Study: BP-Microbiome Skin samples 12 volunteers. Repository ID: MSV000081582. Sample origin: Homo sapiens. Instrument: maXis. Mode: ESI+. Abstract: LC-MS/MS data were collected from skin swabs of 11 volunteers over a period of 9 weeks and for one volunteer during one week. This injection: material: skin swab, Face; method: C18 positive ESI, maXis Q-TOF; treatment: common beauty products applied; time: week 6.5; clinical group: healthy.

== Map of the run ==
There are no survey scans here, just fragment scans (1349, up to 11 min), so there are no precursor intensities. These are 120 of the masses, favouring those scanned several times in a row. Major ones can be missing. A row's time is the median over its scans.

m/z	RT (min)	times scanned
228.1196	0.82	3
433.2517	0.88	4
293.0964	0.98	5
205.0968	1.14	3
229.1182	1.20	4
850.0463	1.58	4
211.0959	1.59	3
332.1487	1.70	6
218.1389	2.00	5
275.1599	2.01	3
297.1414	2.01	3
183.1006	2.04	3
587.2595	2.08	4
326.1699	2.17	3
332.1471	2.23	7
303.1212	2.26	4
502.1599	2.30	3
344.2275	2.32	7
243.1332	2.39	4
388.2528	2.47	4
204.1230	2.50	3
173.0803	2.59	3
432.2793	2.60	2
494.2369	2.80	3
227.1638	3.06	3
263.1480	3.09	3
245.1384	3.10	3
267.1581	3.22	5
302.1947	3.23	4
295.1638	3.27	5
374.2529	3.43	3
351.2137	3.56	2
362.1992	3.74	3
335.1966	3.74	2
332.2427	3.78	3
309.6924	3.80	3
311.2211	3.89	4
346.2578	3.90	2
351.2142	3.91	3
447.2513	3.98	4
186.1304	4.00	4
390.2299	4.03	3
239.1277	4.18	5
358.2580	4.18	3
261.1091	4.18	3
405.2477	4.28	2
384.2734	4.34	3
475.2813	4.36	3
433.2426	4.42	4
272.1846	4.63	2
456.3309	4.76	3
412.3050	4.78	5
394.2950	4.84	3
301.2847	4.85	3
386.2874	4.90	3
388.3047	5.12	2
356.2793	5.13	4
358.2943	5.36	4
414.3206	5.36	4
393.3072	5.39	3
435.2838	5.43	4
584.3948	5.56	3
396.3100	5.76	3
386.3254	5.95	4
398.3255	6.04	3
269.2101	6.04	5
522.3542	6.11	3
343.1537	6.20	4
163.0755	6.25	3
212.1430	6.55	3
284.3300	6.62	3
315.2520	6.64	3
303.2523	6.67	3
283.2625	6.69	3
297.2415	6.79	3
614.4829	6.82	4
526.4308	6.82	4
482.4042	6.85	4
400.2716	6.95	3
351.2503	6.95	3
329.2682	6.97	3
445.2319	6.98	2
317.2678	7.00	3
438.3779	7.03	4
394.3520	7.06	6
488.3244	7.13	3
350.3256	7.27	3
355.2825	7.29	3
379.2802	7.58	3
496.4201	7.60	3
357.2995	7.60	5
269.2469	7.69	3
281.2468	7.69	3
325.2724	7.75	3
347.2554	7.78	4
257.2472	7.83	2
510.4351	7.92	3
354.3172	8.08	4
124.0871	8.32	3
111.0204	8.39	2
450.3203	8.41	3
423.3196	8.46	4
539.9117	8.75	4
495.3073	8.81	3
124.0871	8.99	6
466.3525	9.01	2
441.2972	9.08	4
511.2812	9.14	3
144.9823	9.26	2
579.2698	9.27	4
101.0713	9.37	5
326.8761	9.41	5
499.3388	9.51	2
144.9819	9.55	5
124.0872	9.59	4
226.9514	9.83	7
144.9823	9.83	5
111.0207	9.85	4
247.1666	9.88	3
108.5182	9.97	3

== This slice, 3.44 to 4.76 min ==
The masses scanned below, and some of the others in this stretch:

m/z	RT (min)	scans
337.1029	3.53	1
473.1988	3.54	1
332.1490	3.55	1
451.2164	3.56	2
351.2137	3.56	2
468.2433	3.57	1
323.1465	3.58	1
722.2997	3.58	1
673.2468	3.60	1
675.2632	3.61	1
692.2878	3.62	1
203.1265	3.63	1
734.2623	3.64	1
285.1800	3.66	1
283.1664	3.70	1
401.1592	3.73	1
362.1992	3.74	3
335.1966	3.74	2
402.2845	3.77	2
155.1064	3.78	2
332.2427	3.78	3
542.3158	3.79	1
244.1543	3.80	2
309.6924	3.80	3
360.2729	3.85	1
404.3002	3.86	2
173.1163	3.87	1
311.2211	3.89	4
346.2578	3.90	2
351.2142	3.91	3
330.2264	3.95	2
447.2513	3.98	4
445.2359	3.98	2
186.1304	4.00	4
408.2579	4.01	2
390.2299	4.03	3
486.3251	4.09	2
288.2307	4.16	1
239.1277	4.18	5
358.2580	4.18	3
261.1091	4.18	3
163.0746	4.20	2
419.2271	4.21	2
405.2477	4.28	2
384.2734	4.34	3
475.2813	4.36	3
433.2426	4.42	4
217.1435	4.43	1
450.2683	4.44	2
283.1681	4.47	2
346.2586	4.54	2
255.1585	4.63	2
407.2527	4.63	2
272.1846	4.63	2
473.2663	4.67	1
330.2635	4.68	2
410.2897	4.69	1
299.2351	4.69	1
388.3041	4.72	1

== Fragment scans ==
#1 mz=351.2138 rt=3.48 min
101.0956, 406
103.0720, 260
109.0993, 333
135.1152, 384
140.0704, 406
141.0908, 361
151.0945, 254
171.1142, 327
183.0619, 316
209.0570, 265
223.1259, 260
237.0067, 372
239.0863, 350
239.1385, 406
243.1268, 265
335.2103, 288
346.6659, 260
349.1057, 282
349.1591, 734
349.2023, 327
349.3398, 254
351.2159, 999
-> Ion formula probably C20H31O5+. A better scan would help confirm this. Some main peaks are unassigned, so the spectrum may be mixed.

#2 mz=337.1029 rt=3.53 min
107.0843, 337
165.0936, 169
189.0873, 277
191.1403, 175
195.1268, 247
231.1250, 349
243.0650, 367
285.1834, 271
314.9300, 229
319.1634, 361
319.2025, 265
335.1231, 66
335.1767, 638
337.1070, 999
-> Ion formula probably C18H18NaO5+. Another ion of the same compound would help confirm this.

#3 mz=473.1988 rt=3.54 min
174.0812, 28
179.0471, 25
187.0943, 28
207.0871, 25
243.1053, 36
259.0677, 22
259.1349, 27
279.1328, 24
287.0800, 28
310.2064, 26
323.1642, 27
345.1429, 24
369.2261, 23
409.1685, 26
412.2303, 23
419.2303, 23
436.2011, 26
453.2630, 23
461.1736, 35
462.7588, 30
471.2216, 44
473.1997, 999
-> The ion is C20H34NaO11+. Another ion of the same compound would help confirm this.

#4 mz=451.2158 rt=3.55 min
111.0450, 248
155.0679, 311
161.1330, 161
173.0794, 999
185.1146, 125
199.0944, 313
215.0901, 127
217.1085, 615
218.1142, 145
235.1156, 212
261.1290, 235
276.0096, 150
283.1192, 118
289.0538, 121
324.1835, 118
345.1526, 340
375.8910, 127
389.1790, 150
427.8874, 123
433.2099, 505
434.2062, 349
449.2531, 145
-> C20H35O11+; most likely C20H34O11 as [M+H]+. No structure assigned. Confidence 0.88. Likely class: Carboxylic acids and derivatives. A better scan would help confirm this.
Peaks:
111.0450 = C6H7O2+
161.1330 = C12H17+
173.0794 = C8H13O4+
215.0901 = C10H15O5+
217.1085 = C10H17O5+
235.1156 = C10H19O6+
345.1526 = C16H25O8+
389.1790 = C18H29O9+
433.2099 = C20H33O10+
Chance of each structure for C20H34O11 [M+H]+:
O=C(O)CCCCC(=O)OCCOCCOC(=O)CCCCC(=O)OCCOCCO (in silico) 0.06
O=C(CCCCC(=O)OCCOCCOC(=O)CCCCC(=O)OCCO)OCCO (in silico) 0.05
not listed 0.89

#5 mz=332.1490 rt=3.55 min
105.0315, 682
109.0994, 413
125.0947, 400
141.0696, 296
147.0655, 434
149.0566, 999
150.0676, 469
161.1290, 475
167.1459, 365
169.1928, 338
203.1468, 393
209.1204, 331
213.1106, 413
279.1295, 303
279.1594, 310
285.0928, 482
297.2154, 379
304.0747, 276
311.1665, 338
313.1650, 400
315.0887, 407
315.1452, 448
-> Ion formula probably C18H22NO5+. A better scan would help confirm this. Some main peaks are unassigned, so the spectrum may be mixed.

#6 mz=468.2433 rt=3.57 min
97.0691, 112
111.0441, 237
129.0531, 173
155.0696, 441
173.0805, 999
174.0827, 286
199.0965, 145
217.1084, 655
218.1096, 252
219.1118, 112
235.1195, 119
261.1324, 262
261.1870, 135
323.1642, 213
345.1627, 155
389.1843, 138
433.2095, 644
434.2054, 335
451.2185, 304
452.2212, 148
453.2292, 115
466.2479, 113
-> Elutes with scan 4, and the two masses fit one molecule, C20H34O11, as [M+H]+ there and [M+NH4]+ here. That would make the ion C20H38NO11+.
Peaks:
111.0441 = C6H7O2+
129.0531 = C6H9O3+
155.0696 = C8H11O3+
173.0805 = C8H13O4+
199.0965 = C10H15O4+
217.1084 = C10H17O5+
261.1324 = C12H21O6+
261.1870 = C17H25O2+
433.2095 = C20H33O10+
434.2054 = C19H32NO10+
451.2185 = C20H35O11+

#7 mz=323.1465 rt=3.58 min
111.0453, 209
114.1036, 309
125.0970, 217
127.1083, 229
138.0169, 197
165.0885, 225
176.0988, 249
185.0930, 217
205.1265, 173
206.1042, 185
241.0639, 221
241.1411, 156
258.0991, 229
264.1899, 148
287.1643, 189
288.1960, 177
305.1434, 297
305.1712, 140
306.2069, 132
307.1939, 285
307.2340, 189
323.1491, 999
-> Ion formula probably C15H24NaO6+. The call may need more than this one scan. Some main peaks are unassigned, so the spectrum may be mixed.

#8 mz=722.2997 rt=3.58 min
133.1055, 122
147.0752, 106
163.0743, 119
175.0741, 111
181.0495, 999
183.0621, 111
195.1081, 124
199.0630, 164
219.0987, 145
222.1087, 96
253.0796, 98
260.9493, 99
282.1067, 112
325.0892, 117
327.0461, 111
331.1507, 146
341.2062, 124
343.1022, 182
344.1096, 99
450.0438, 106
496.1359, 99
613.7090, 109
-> Ion formula probably C35H48NO15+. Another ion of the same compound would help confirm this. Confidence 0.54.
Peaks:
163.0743 = C10H11O2+
175.0741 = C11H11O2+
181.0495 = C9H9O4+
325.0892 = C15H17O8+
343.1022 = C15H19O9+

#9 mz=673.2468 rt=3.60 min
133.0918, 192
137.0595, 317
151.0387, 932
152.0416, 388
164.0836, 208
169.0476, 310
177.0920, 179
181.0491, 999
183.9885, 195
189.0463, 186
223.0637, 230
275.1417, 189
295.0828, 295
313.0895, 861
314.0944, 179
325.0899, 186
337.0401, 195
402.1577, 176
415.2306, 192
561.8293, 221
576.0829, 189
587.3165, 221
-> Ion formula probably C32H42NaO14+. A better scan would help confirm this. Confidence 0.80.
Peaks:
137.0595 = C8H9O2+
151.0387 = C8H7O3+
169.0476 = C6H10NaO4+
177.0920 = C11H13O2+
181.0491 = C9H9O4+
295.0828 = C14H15O7+

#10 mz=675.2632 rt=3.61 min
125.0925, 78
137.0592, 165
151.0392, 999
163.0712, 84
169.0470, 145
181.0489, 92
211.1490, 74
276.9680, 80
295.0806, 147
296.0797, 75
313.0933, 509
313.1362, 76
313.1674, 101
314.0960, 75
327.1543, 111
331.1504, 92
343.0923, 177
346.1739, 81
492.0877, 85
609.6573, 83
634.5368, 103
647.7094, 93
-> Ion formula probably C34H43O14+. Confidence 0.57.
Peaks:
137.0592 = C8H9O2+
151.0392 = C8H7O3+
181.0489 = C9H9O4+
211.1490 = C16H19+
295.0806 = C14H15O7+
313.0933 = C14H17O8+
331.1504 = C26H19+
Chance of each structure for C34H42O14 [M+H]+:
COc1cc(CC(CO)C(CO)Cc2ccc(OC3OC(COC(=O)c4ccc(O)c(OC)c4)C(O)C(O)C3O)c(OC)c2)ccc1O 0.15
not listed 0.85

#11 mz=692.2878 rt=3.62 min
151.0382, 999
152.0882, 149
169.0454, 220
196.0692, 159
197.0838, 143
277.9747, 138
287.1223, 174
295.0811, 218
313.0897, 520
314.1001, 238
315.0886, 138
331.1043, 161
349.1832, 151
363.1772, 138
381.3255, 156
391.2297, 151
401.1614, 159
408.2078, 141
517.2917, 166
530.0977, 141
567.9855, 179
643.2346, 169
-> Ion formula probably C34H46NO14+. A better scan would help confirm this. Confidence 0.79.
Peaks:
151.0382 = C8H7O3+
295.0811 = C14H15O7+
313.0897 = C14H17O8+
314.1001 = C17H16NO5+
349.1832 = C16H29O8+
517.2917 = C33H41O5+
643.2346 = C33H39O13+

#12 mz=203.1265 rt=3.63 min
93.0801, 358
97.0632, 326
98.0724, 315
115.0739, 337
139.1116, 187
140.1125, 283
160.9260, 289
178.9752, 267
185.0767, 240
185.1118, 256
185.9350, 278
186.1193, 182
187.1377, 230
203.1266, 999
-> The ion is C10H19O4+. A better scan would help confirm this. Some main peaks are unassigned, so the spectrum may be mixed.

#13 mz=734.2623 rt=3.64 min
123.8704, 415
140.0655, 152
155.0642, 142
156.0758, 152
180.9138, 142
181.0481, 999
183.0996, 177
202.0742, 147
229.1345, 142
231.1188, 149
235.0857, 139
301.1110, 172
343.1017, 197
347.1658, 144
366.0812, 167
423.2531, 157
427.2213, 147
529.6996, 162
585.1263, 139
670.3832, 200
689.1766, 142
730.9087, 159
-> Ion formula probably C35H44NO16+. A better scan would help confirm this.

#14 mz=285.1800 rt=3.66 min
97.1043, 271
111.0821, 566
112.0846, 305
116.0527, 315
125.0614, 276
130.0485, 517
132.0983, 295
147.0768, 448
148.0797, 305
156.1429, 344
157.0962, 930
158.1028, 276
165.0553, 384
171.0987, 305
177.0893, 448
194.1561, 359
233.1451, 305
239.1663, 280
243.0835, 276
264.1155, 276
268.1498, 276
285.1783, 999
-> The ion is C14H25N2O4+. A better scan would help confirm this. Some main peaks are unassigned, so the spectrum may be mixed.

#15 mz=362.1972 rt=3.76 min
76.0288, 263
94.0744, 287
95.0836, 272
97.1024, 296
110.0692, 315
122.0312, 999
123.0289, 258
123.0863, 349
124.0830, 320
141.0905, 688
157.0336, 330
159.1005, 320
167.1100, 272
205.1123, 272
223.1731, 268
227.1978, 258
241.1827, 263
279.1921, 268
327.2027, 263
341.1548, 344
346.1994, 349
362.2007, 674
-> Small ions: 97.1024 C7H13+.

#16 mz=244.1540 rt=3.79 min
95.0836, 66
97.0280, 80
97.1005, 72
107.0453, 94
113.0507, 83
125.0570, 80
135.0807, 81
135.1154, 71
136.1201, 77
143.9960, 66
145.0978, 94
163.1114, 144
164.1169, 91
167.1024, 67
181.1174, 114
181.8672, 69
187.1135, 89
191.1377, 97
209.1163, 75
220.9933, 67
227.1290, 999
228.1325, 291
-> The ion is C12H22NO4+. Confidence 0.91.
Peaks:
97.0280 = C5H5O2+
97.1005 = C7H13+
135.0807 = C9H11O+
135.1154 = C10H15+
163.1114 = C11H15O+
209.1163 = C12H17O3+
227.1290 = C12H19O4+

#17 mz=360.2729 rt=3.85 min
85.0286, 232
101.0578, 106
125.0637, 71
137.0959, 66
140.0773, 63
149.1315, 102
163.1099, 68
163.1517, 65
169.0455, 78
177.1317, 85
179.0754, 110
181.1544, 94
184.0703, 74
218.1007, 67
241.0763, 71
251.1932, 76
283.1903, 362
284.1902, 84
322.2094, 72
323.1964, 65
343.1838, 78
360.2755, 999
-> [M+H]+ of CAR 12:0;O, C19H37NO5 (rule-based lipid annotation).
Peaks:
85.0286 = C4H5O2+
137.0959 = C9H13O+
149.1315 = C11H17+
218.1007 = C9H16NO5+
283.1903 = C16H27O4+
360.2755 = C19H38NO5+ precursor

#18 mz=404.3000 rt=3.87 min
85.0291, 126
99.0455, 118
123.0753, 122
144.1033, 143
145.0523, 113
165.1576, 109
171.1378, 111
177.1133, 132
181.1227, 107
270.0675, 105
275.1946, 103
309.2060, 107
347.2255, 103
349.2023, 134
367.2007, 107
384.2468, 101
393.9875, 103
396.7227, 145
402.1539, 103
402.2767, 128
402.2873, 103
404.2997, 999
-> [M+H]+ of CAR 14:0;O2, C21H41NO6 (rule-based lipid annotation).
Peaks:
85.0291 = C4H5O2+
171.1378 = C10H19O2+
181.1227 = C11H17O2+
309.2060 = C18H29O4+
404.2997 = C21H42NO6+ precursor

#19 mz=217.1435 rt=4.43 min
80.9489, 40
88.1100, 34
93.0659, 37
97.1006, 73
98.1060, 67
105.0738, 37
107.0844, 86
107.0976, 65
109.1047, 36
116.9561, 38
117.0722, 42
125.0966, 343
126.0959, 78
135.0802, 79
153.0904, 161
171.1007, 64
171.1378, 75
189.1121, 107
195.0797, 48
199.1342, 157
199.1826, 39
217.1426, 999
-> C11H21O4+; most likely C11H20O4 as [M+H]+. No structure assigned. Confidence 0.92.
Peaks:
97.1006 = C7H13+
107.0844 = C8H11+
125.0966 = C8H13O+
135.0802 = C9H11O+
153.0904 = C9H13O2+
171.1007 = C9H15O3+
171.1378 = C10H19O2+
189.1121 = C9H17O4+
199.1342 = C11H19O3+
217.1426 = C11H21O4+ precursor
Chance of each structure for C11H20O4 [M+H]+:
azelaic acid monoethyl ester, CCOC(=O)CCCCCCCC(=O)O 0.54
Undecanedioic acid, O=C(O)CCCCCCCCCC(=O)O 0.03
not listed 0.43

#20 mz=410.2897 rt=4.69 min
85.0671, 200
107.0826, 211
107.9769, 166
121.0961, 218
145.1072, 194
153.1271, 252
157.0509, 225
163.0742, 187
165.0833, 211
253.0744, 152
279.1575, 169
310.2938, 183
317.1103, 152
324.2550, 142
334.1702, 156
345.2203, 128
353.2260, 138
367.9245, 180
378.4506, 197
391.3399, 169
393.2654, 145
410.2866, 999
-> Ion formula probably C23H40NO5+. Some main peaks are unassigned, so the spectrum may be mixed.

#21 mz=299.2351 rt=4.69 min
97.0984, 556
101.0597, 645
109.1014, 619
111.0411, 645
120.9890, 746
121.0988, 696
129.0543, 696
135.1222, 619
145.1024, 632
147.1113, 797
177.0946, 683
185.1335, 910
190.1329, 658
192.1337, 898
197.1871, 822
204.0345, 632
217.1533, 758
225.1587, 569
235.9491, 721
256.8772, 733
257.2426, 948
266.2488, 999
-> Small ions: 109.1014 C8H13+.

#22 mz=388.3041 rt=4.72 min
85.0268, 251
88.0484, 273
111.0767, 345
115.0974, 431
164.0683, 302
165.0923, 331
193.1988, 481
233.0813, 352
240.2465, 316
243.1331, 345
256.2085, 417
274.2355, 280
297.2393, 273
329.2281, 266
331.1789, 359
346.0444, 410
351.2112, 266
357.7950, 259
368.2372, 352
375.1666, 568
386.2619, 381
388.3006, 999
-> Mass differences fit C3H9N to 329.2281, C3H9NO2 to 297.2393.

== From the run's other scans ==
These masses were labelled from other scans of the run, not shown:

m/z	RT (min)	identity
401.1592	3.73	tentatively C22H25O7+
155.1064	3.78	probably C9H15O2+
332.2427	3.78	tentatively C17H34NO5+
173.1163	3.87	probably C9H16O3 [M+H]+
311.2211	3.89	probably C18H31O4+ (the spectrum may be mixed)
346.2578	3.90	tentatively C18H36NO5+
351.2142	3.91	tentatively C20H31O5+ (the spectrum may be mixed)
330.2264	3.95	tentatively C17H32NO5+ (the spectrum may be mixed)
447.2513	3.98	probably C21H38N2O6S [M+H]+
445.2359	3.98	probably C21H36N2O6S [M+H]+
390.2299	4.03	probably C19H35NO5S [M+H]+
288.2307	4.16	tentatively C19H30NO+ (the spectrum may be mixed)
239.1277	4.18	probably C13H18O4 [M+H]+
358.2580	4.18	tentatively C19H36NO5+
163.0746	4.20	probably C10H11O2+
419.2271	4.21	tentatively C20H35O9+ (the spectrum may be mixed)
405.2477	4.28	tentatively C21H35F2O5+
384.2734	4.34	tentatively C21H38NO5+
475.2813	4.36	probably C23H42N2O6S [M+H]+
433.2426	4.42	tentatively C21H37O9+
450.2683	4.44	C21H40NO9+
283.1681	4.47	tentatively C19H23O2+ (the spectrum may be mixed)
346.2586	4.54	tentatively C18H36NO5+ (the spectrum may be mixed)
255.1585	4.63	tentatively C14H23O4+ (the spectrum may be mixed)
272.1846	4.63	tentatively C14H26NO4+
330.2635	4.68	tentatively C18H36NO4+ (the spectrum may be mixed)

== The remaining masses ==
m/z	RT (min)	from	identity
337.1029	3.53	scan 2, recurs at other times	tentatively C18H18NaO5+ (perhaps background, or a peak's tail)
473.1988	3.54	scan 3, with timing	probably [M+Na]+ of the molecule that gives 451.2164 (C20H34O11)
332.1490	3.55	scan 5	tentatively C18H22NO5+ (the spectrum may be mixed)
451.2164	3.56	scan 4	probably C20H34O11 [M+H]+
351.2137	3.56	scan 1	tentatively C20H31O5+ (the spectrum may be mixed)
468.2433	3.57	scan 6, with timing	probably [M+NH4]+ of the molecule that gives 451.2164 (C20H34O11)
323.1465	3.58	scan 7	tentatively C15H24NaO6+ (the spectrum may be mixed)
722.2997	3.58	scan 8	tentatively C35H48NO15+
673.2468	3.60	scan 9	tentatively C32H42NaO14+
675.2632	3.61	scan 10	tentatively C34H43O14+
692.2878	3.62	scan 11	tentatively C34H46NO14+
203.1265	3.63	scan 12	probably C10H19O4+ (the spectrum may be mixed)
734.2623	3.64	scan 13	tentatively C35H44NO16+
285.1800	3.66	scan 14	probably C14H25N2O4+ (the spectrum may be mixed)
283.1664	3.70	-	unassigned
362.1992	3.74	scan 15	unassigned
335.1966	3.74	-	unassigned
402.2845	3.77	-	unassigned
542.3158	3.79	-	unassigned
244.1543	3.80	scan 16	C12H22NO4+
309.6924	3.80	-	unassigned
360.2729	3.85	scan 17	CAR 12:0;O, C19H37NO5 [M+H]+
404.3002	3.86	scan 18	CAR 14:0;O2, C21H41NO6 [M+H]+
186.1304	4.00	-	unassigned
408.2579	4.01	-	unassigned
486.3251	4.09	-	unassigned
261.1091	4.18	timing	probably [M+Na]+ of the molecule that gives 239.1277 (C13H18O4)
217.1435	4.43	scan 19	probably C11H20O4 [M+H]+
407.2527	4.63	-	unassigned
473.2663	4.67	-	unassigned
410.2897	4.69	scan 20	tentatively C23H40NO5+ (the spectrum may be mixed)
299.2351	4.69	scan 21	unassigned
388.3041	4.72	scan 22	unassigned

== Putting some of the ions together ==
- At 3.56 min, 3 masses probably come from one molecule, C20H34O11: 451.2164 [M+H]+, 473.1988 [M+Na]+ and 468.2433 [M+NH4]+.
- At 4.18 min, 2 masses probably come from one molecule, C13H18O4: 239.1277 [M+H]+ and 261.1091 [M+Na]+.